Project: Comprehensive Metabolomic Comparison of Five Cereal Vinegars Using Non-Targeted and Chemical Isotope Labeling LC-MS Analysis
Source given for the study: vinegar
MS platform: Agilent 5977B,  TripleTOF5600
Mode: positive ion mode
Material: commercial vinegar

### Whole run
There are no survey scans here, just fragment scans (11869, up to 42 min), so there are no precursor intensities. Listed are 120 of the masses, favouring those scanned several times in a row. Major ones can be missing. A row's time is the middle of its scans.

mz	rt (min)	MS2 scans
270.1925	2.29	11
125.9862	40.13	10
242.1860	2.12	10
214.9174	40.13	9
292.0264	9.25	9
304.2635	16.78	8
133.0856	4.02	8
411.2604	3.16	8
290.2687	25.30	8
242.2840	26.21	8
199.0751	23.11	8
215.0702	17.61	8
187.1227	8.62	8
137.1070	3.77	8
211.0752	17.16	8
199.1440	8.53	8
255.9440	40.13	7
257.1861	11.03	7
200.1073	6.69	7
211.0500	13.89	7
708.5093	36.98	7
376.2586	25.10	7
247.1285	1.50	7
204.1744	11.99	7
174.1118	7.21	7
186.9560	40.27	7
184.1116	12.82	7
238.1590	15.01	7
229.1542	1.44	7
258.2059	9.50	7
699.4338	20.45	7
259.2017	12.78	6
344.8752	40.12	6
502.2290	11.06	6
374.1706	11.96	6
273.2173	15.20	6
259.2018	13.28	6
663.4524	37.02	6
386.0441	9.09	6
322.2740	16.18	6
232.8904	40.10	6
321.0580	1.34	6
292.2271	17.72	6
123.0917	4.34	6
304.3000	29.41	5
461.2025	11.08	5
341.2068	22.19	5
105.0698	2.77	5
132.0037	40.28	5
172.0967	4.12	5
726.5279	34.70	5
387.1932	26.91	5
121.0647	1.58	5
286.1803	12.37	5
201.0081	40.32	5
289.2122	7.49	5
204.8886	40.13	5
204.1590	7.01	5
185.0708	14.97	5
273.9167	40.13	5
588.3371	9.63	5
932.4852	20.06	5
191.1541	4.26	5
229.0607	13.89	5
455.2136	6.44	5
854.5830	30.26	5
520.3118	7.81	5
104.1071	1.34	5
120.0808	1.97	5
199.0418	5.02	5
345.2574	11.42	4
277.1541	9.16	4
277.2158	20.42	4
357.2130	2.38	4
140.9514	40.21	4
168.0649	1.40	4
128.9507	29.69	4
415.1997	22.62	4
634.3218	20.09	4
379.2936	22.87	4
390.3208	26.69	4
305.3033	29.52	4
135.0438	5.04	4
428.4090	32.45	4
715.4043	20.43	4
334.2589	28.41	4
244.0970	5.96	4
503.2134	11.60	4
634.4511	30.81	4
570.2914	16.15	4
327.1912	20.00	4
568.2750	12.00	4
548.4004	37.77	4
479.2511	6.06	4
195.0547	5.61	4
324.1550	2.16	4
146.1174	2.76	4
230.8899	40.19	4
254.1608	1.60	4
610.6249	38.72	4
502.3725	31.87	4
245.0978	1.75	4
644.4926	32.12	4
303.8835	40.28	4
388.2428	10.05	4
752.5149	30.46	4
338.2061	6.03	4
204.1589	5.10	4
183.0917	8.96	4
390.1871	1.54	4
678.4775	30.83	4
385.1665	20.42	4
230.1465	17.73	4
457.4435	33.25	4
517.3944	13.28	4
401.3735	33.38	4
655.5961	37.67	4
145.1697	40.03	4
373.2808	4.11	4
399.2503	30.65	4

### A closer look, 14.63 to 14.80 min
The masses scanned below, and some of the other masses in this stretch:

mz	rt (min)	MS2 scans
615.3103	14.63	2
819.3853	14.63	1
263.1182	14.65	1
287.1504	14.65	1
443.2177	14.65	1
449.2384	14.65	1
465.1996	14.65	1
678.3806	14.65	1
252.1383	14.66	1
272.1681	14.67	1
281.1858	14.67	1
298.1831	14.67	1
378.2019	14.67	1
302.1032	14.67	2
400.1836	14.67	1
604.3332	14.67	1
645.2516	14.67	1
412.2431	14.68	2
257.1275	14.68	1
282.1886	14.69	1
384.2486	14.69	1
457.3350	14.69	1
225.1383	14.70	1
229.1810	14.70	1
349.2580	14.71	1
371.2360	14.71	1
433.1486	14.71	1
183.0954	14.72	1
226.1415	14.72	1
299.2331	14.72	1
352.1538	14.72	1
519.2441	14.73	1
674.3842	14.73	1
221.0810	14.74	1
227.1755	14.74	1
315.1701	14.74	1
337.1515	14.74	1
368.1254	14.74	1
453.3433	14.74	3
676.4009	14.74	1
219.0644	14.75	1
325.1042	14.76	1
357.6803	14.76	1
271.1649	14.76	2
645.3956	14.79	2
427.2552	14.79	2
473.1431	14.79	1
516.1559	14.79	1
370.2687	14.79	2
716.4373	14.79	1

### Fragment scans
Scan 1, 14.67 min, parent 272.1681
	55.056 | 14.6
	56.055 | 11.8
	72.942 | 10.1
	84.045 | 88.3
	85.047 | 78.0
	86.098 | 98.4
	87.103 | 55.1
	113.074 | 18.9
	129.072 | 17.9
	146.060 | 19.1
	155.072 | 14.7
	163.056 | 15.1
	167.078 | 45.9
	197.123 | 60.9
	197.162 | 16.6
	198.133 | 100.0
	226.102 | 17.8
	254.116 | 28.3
Low-mass fragments fit 84.045 C4H6NO+. Often a marker: 84.045 (glutamate or glutamine fragment); isomers are possible. No confident formula. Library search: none.

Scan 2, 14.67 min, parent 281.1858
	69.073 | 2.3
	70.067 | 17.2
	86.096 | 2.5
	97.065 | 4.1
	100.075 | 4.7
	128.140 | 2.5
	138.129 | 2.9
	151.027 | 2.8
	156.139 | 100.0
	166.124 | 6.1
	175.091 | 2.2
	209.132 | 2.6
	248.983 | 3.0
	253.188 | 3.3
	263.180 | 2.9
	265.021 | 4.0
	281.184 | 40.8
Candidate ion formulas, none certain: C15H25N2O3+, score 0.41. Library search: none.

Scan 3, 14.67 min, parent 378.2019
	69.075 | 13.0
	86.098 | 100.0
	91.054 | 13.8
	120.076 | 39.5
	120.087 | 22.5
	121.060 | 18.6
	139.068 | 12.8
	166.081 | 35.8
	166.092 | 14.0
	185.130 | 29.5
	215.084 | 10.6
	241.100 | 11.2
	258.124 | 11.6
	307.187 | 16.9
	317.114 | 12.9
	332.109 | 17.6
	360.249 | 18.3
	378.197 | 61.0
Low-mass fragments fit 91.054 C7H7+. No confident formula. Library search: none.

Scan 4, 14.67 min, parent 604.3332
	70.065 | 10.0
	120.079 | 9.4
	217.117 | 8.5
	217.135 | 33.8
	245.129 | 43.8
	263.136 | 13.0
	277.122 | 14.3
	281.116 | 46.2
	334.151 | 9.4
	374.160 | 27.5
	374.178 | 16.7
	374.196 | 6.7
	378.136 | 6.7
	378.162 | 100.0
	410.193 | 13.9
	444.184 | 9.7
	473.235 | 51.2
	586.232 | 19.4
Best ion formula, uncertain: C30H46N5O8+. Estimated probability 0.54.
Fragment ions: 410.193 = C19H28N3O7+; 378.162 = C13H24N5O8+; 374.196 = C21H28NO5+; 374.160 = C20H24NO6+; 277.122 = C19H17O2+; 263.136 = C9H19N4O5+; 245.129 = C14H17N2O2+; 217.135 = C13H17N2O+; 70.065 = C4H8N+

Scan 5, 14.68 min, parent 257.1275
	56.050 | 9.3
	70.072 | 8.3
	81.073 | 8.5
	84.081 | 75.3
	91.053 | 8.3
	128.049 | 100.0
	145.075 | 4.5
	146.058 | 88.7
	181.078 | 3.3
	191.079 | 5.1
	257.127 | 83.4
Ion formula C15H17N2O2+; adduct and structure open. Estimated probability 1.00.
Fragment ions: 257.127 = C15H17N2O2+ precursor; 145.075 = C9H9N2+; 128.049 = C9H6N+; 91.053 = C7H7+; 84.081 = C5H10N+; 56.050 = C3H6N+

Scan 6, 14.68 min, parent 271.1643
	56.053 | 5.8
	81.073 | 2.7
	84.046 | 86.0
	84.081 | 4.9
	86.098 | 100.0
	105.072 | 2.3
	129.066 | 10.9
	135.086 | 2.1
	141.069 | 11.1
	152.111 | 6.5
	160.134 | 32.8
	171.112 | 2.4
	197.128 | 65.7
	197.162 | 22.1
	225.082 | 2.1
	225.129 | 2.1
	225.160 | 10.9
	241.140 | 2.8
C13H23N2O4+; most likely C13H22N2O4 as [M+H]+. No structure assigned. Estimated probability 0.88. Likely class: Carboxylic acids and derivatives.
Fragment ions: 225.160 = C12H21N2O2+ (CH2O2 lost); 197.128 = C10H17N2O2+ (C3H6O2 lost); 160.134 = C8H18NO2+; 141.069 = C11H9+; 129.066 = C5H9N2O2+; 86.098 = C5H12N+; 84.081 = C5H10N+
Ranked candidates for C13H22N2O4 [M+H]+: CCOC(=O)C(NC(=O)C1CCC(=O)N1)C(C)CC (in silico) (0.21); other (0.79)

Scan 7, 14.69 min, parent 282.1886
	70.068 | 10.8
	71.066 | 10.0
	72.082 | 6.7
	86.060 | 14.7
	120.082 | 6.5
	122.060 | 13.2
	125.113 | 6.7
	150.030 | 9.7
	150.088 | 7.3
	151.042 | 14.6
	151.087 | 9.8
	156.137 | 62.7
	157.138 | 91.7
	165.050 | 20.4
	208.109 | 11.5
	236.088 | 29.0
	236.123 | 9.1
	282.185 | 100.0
Low-mass fragments fit 120.082 C8H10N+, 86.060 C4H8NO+. No confident formula. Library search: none.

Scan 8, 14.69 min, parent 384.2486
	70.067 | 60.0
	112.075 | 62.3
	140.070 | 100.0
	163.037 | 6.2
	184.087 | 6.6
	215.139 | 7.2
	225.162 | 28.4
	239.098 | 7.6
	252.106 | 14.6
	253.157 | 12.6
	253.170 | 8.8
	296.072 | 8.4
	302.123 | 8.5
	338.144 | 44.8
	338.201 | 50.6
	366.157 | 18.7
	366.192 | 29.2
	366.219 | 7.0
C19H34N3O5+; most likely C19H33N3O5 as [M+H]+. No structure assigned.

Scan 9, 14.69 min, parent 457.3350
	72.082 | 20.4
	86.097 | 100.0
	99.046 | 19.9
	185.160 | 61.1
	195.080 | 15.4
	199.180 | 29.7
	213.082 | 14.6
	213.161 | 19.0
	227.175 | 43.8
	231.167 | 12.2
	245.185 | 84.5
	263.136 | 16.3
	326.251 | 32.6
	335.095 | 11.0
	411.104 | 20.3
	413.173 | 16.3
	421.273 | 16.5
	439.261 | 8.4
Low-mass fragments fit 86.097 C5H12N+, 72.082 C4H10N+. Often a marker: 86.097 (leucine or isoleucine immonium); isomers are possible. No confident formula. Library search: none.

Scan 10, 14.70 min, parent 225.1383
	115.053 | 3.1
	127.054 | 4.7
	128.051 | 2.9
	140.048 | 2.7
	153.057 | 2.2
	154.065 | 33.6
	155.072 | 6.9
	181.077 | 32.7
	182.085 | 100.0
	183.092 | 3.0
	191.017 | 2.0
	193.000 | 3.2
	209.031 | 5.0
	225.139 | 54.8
C15H17N2+; most likely C15H16N2 as [M+H]+. No structure assigned. Estimated probability 0.93.
Fragment ions: 225.139 = C15H17N2+ precursor; 181.077 = C12H9N2+ (C3H8 lost); 154.065 = C11H8N+ (C4H9N lost); 127.054 = C10H7+ (C5H10N2 lost)
Ranked candidates for C15H16N2 [M+H]+: 1-(2-methylpropyl)-9H-pyrido[3,4-b]indole, CC(C)Cc1nccc2c1[nH]c1ccccc12 (0.34); 1-butyl-9H-pyrido[3,4-b]indole, CCCCc1nccc2c1[nH]c1ccccc12 (0.08); Marinoquinoline B, CC(C)Cc1nc2ccccc2c2cc[nH]c12 (0.06); other (0.52)

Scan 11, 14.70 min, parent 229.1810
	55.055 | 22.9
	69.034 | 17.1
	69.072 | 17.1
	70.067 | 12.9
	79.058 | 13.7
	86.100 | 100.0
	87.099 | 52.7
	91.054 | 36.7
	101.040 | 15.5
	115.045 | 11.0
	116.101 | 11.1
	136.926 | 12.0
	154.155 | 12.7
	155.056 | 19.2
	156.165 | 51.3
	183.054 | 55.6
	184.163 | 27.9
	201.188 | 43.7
Precursor loses CO to 201.188. Low-mass fragments fit 69.034 C4H5O+, 55.055 C4H7+. No confident formula. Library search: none.

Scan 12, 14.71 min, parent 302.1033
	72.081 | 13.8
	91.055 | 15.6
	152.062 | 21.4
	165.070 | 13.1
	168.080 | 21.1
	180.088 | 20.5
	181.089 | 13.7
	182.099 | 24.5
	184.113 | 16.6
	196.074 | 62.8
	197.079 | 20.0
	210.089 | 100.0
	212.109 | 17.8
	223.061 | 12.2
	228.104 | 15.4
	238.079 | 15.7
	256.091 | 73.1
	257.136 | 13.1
Precursor loses C2H2O3 to 228.104. Low-mass fragments fit 91.055 C7H7+, 72.081 C4H10N+. Often a marker: 91.055 (benzyl or tropylium); isomers are possible. No confident formula. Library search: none.

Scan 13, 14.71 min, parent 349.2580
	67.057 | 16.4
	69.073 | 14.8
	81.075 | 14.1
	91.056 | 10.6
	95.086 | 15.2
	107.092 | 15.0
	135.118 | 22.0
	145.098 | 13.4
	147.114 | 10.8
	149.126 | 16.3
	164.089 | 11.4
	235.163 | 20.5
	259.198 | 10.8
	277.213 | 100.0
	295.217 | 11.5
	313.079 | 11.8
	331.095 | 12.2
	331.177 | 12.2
Best ion formula, uncertain: C18H37O6+. Some main peaks are unassigned, so the spectrum may be mixed.

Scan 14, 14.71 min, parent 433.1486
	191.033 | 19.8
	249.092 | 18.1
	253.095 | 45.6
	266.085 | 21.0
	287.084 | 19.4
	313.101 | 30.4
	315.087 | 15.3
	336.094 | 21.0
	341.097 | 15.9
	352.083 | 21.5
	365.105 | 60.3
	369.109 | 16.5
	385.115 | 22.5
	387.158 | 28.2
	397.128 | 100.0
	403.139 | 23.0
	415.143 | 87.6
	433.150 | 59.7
Precursor loses CH2O to 403.139, 2 H2O to 397.128. No confident formula. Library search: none.

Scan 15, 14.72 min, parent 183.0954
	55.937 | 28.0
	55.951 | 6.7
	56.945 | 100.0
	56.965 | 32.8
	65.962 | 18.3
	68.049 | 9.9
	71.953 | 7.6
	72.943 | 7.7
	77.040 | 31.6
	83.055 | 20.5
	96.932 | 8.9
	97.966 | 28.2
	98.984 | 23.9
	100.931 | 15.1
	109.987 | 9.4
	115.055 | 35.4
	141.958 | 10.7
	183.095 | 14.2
Low-mass fragments fit 77.040 C6H5+, 68.049 C4H6N+. No confident formula. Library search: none.

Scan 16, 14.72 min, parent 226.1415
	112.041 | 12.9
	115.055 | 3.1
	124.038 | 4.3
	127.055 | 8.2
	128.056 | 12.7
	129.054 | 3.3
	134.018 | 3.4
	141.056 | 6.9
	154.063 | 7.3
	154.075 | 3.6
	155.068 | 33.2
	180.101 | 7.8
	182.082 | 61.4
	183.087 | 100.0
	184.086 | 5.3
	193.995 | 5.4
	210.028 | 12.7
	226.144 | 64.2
Ion formula C15H17N2+; adduct and structure open. What was isolated is the M+1 isotope of that ion.

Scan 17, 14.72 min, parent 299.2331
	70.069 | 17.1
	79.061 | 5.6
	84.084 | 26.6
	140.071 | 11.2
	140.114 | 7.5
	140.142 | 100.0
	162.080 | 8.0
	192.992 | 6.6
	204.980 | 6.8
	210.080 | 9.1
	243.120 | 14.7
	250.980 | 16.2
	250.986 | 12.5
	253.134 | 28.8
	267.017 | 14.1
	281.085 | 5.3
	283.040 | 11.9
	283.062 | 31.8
Low-mass fragments fit 140.142 C9H18N+. No confident formula. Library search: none.

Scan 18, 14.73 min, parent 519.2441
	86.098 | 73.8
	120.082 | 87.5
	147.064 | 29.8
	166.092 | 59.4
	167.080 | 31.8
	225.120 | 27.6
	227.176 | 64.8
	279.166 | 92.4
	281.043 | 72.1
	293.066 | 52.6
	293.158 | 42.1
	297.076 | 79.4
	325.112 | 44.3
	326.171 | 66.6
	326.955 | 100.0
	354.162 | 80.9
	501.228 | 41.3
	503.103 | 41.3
Low-mass fragments fit 120.082 C8H10N+, 86.098 C5H12N+. Often a marker: 120.082 (phenylalanine immonium), 86.098 (leucine or isoleucine immonium); isomers are possible. No confident formula. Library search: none.

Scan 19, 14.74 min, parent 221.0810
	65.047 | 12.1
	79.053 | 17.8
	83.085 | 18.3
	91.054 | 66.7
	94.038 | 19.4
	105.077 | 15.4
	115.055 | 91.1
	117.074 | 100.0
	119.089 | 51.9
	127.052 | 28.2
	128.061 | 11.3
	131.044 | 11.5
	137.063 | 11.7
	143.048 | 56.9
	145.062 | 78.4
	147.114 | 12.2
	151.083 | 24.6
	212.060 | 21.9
C12H13O4+; most likely C12H12O4 as [M+H]+. No structure assigned. Some main peaks are unassigned, so the spectrum may be mixed.

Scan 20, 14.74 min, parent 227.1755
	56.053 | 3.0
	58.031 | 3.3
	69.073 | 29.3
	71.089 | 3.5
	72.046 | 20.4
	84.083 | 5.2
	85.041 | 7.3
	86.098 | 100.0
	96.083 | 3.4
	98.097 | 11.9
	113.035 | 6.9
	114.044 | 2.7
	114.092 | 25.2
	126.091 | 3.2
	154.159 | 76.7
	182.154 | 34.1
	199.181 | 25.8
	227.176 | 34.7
C12H23N2O2+; most likely C12H22N2O2 as [M+H]+. No structure assigned. Estimated probability 0.97. Likely class: Carboxylic acids and derivatives.
Fragment ions: 227.176 = C12H23N2O2+ precursor; 199.181 = C11H23N2O+ (CO lost); 182.154 = C11H20NO+ (CH3NO lost); 154.159 = C10H20N+ (C2H3NO2 lost); 114.092 = C6H12NO+; 113.035 = C4H5N2O2+; 98.097 = C6H12N+; 85.041 = C3H5N2O+
Ranked candidates for C12H22N2O2 [M+H]+: Cyclo(L-leucyl-leucyl), CC(C)CC1NC(=O)C(CC(C)C)NC1=O (0.51); Cyclo-(Leu-Ile), CCC(C)C1N=C(O)C(CC(C)C)N=C1O (0.04); other (0.45)

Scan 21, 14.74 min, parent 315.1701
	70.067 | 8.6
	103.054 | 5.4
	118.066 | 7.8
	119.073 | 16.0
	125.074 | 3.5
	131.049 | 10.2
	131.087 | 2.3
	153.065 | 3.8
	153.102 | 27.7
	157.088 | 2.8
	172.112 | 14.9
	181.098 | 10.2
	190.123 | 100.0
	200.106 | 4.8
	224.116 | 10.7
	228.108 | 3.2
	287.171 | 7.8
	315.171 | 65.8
C18H23N2O3+; most likely C18H22N2O3 as [M+H]+. No structure assigned. Estimated probability 0.80.
Fragment ions: 315.171 = C18H23N2O3+ precursor; 200.106 = C13H14NO+; 190.123 = C12H16NO+; 181.098 = C9H13N2O2+; 172.112 = C12H14N+; 153.102 = C8H13N2O+; 131.049 = C9H7O+; 118.066 = C8H8N+; 103.054 = C8H7+

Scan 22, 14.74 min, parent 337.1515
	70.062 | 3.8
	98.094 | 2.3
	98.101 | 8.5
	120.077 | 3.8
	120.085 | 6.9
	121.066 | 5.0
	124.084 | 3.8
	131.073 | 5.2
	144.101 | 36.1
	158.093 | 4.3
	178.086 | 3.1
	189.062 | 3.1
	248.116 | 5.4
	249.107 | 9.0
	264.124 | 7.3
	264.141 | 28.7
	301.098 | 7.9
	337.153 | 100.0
Best ion formula, uncertain: C18H22N2NaO3+. This ion alone may not settle the call.

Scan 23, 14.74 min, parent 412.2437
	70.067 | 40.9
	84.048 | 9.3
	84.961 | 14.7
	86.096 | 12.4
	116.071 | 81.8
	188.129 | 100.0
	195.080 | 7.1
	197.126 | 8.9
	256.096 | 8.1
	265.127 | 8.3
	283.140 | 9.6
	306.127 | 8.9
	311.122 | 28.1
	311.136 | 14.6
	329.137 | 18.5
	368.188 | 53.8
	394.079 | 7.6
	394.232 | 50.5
C20H34N3O6+; most likely C20H33N3O6 as [M+H]+. No structure assigned. Estimated probability 0.71. Likely class: Carboxylic acids and derivatives. This scan alone may not settle the call.
Fragment ions: 394.232 = C20H32N3O5+ (H2O lost); 311.122 = C14H19N2O6+; 195.080 = C14H11O+; 188.129 = C9H18NO3+; 116.071 = C5H10NO2+; 86.096 = C5H12N+

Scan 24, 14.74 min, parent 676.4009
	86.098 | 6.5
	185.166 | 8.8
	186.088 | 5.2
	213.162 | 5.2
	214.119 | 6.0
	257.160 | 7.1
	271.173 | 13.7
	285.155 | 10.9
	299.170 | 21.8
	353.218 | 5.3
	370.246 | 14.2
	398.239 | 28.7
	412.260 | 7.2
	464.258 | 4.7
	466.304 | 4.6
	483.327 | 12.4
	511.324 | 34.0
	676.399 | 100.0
C33H54N7O8+; most likely C33H53N7O8 as [M+H]+. No structure assigned. Estimated probability 0.81.
Fragment ions: 676.399 = C33H54N7O8+ precursor; 412.260 = C24H34N3O3+; 271.173 = C7H23N6O5+; 214.119 = C9H16N3O3+; 186.088 = C7H12N3O3+; 185.166 = C10H21N2O+; 86.098 = C5H12N+

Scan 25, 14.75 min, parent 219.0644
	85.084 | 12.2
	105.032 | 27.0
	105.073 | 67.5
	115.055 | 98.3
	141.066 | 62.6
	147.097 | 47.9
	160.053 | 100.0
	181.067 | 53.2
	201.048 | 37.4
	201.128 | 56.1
Best ion formula, uncertain: C12H11O4+.

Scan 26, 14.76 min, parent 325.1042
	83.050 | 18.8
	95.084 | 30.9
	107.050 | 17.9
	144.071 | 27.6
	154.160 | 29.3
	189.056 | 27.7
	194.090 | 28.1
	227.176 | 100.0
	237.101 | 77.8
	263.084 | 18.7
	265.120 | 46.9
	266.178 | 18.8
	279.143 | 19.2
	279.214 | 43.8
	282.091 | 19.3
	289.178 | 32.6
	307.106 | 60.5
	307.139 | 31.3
Low-mass fragments fit 107.050 C7H7O+, 83.050 C5H7O+. No confident formula. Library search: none.

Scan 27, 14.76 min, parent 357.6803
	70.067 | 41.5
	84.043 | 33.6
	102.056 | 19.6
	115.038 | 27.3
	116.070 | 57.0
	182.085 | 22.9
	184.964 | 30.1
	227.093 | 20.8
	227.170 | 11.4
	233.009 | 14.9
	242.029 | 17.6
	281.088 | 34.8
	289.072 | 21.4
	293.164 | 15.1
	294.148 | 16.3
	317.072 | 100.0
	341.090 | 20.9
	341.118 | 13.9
Low-mass fragments fit 116.070 C5H10NO2+. No confident formula. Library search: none.

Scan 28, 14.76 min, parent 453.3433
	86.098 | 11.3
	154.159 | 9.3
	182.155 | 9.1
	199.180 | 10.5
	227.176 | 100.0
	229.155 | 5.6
Ion formula C24H45N4O4+; adduct and structure open. Estimated probability 0.99. Likely class: Carboxylic acids and derivatives.
Fragment ions: 229.155 = C11H21N2O3+; 227.176 = C12H23N2O2+; 199.180 = C11H23N2O+; 182.155 = C11H20NO+; 154.159 = C10H20N+

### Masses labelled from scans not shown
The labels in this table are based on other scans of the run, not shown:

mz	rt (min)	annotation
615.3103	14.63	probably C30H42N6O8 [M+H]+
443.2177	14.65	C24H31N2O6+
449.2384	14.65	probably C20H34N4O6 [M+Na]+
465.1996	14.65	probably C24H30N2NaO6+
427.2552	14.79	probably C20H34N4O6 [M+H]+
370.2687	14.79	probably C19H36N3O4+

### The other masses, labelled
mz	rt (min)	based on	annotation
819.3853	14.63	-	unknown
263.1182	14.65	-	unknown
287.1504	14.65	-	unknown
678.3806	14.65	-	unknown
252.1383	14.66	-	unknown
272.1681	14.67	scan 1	unknown
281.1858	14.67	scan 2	unknown
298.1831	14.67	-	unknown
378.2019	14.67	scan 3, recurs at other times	unknown (perhaps background, or a peak's tail)
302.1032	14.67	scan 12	unknown
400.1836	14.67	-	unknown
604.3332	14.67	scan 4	tentatively C30H46N5O8+
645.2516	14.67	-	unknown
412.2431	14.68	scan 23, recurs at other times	probably C20H33N3O6 [M+H]+ (perhaps background, or a peak's tail)
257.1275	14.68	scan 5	C15H17N2O2+
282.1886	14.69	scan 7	unknown
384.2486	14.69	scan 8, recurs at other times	probably C19H33N3O5 [M+H]+ (perhaps background, or a peak's tail)
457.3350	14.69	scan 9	unknown
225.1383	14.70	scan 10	probably C15H16N2 [M+H]+
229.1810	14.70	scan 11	unknown
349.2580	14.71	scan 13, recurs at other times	tentatively C18H37O6+ (the spectrum may be mixed) (perhaps background, or a peak's tail)
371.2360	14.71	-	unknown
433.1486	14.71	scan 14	unknown
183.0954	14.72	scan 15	unknown
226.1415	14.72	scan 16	perhaps an isotope peak of C15H17N2+
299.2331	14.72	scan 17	unknown
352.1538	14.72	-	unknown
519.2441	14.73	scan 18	unknown
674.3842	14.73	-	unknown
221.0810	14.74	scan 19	probably C12H12O4 [M+H]+ (the spectrum may be mixed)
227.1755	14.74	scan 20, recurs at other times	probably C12H22N2O2 [M+H]+ (perhaps background, or a peak's tail)
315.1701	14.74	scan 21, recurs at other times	probably C18H22N2O3 [M+H]+ (perhaps background, or a peak's tail)
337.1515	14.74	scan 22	tentatively C18H22N2NaO3+
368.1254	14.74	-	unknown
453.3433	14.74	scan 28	C24H45N4O4+
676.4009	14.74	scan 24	probably C33H53N7O8 [M+H]+
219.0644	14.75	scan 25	tentatively C12H11O4+
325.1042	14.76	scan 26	unknown
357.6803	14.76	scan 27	unknown
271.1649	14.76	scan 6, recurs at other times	probably C13H22N2O4 [M+H]+ (perhaps background, or a peak's tail)
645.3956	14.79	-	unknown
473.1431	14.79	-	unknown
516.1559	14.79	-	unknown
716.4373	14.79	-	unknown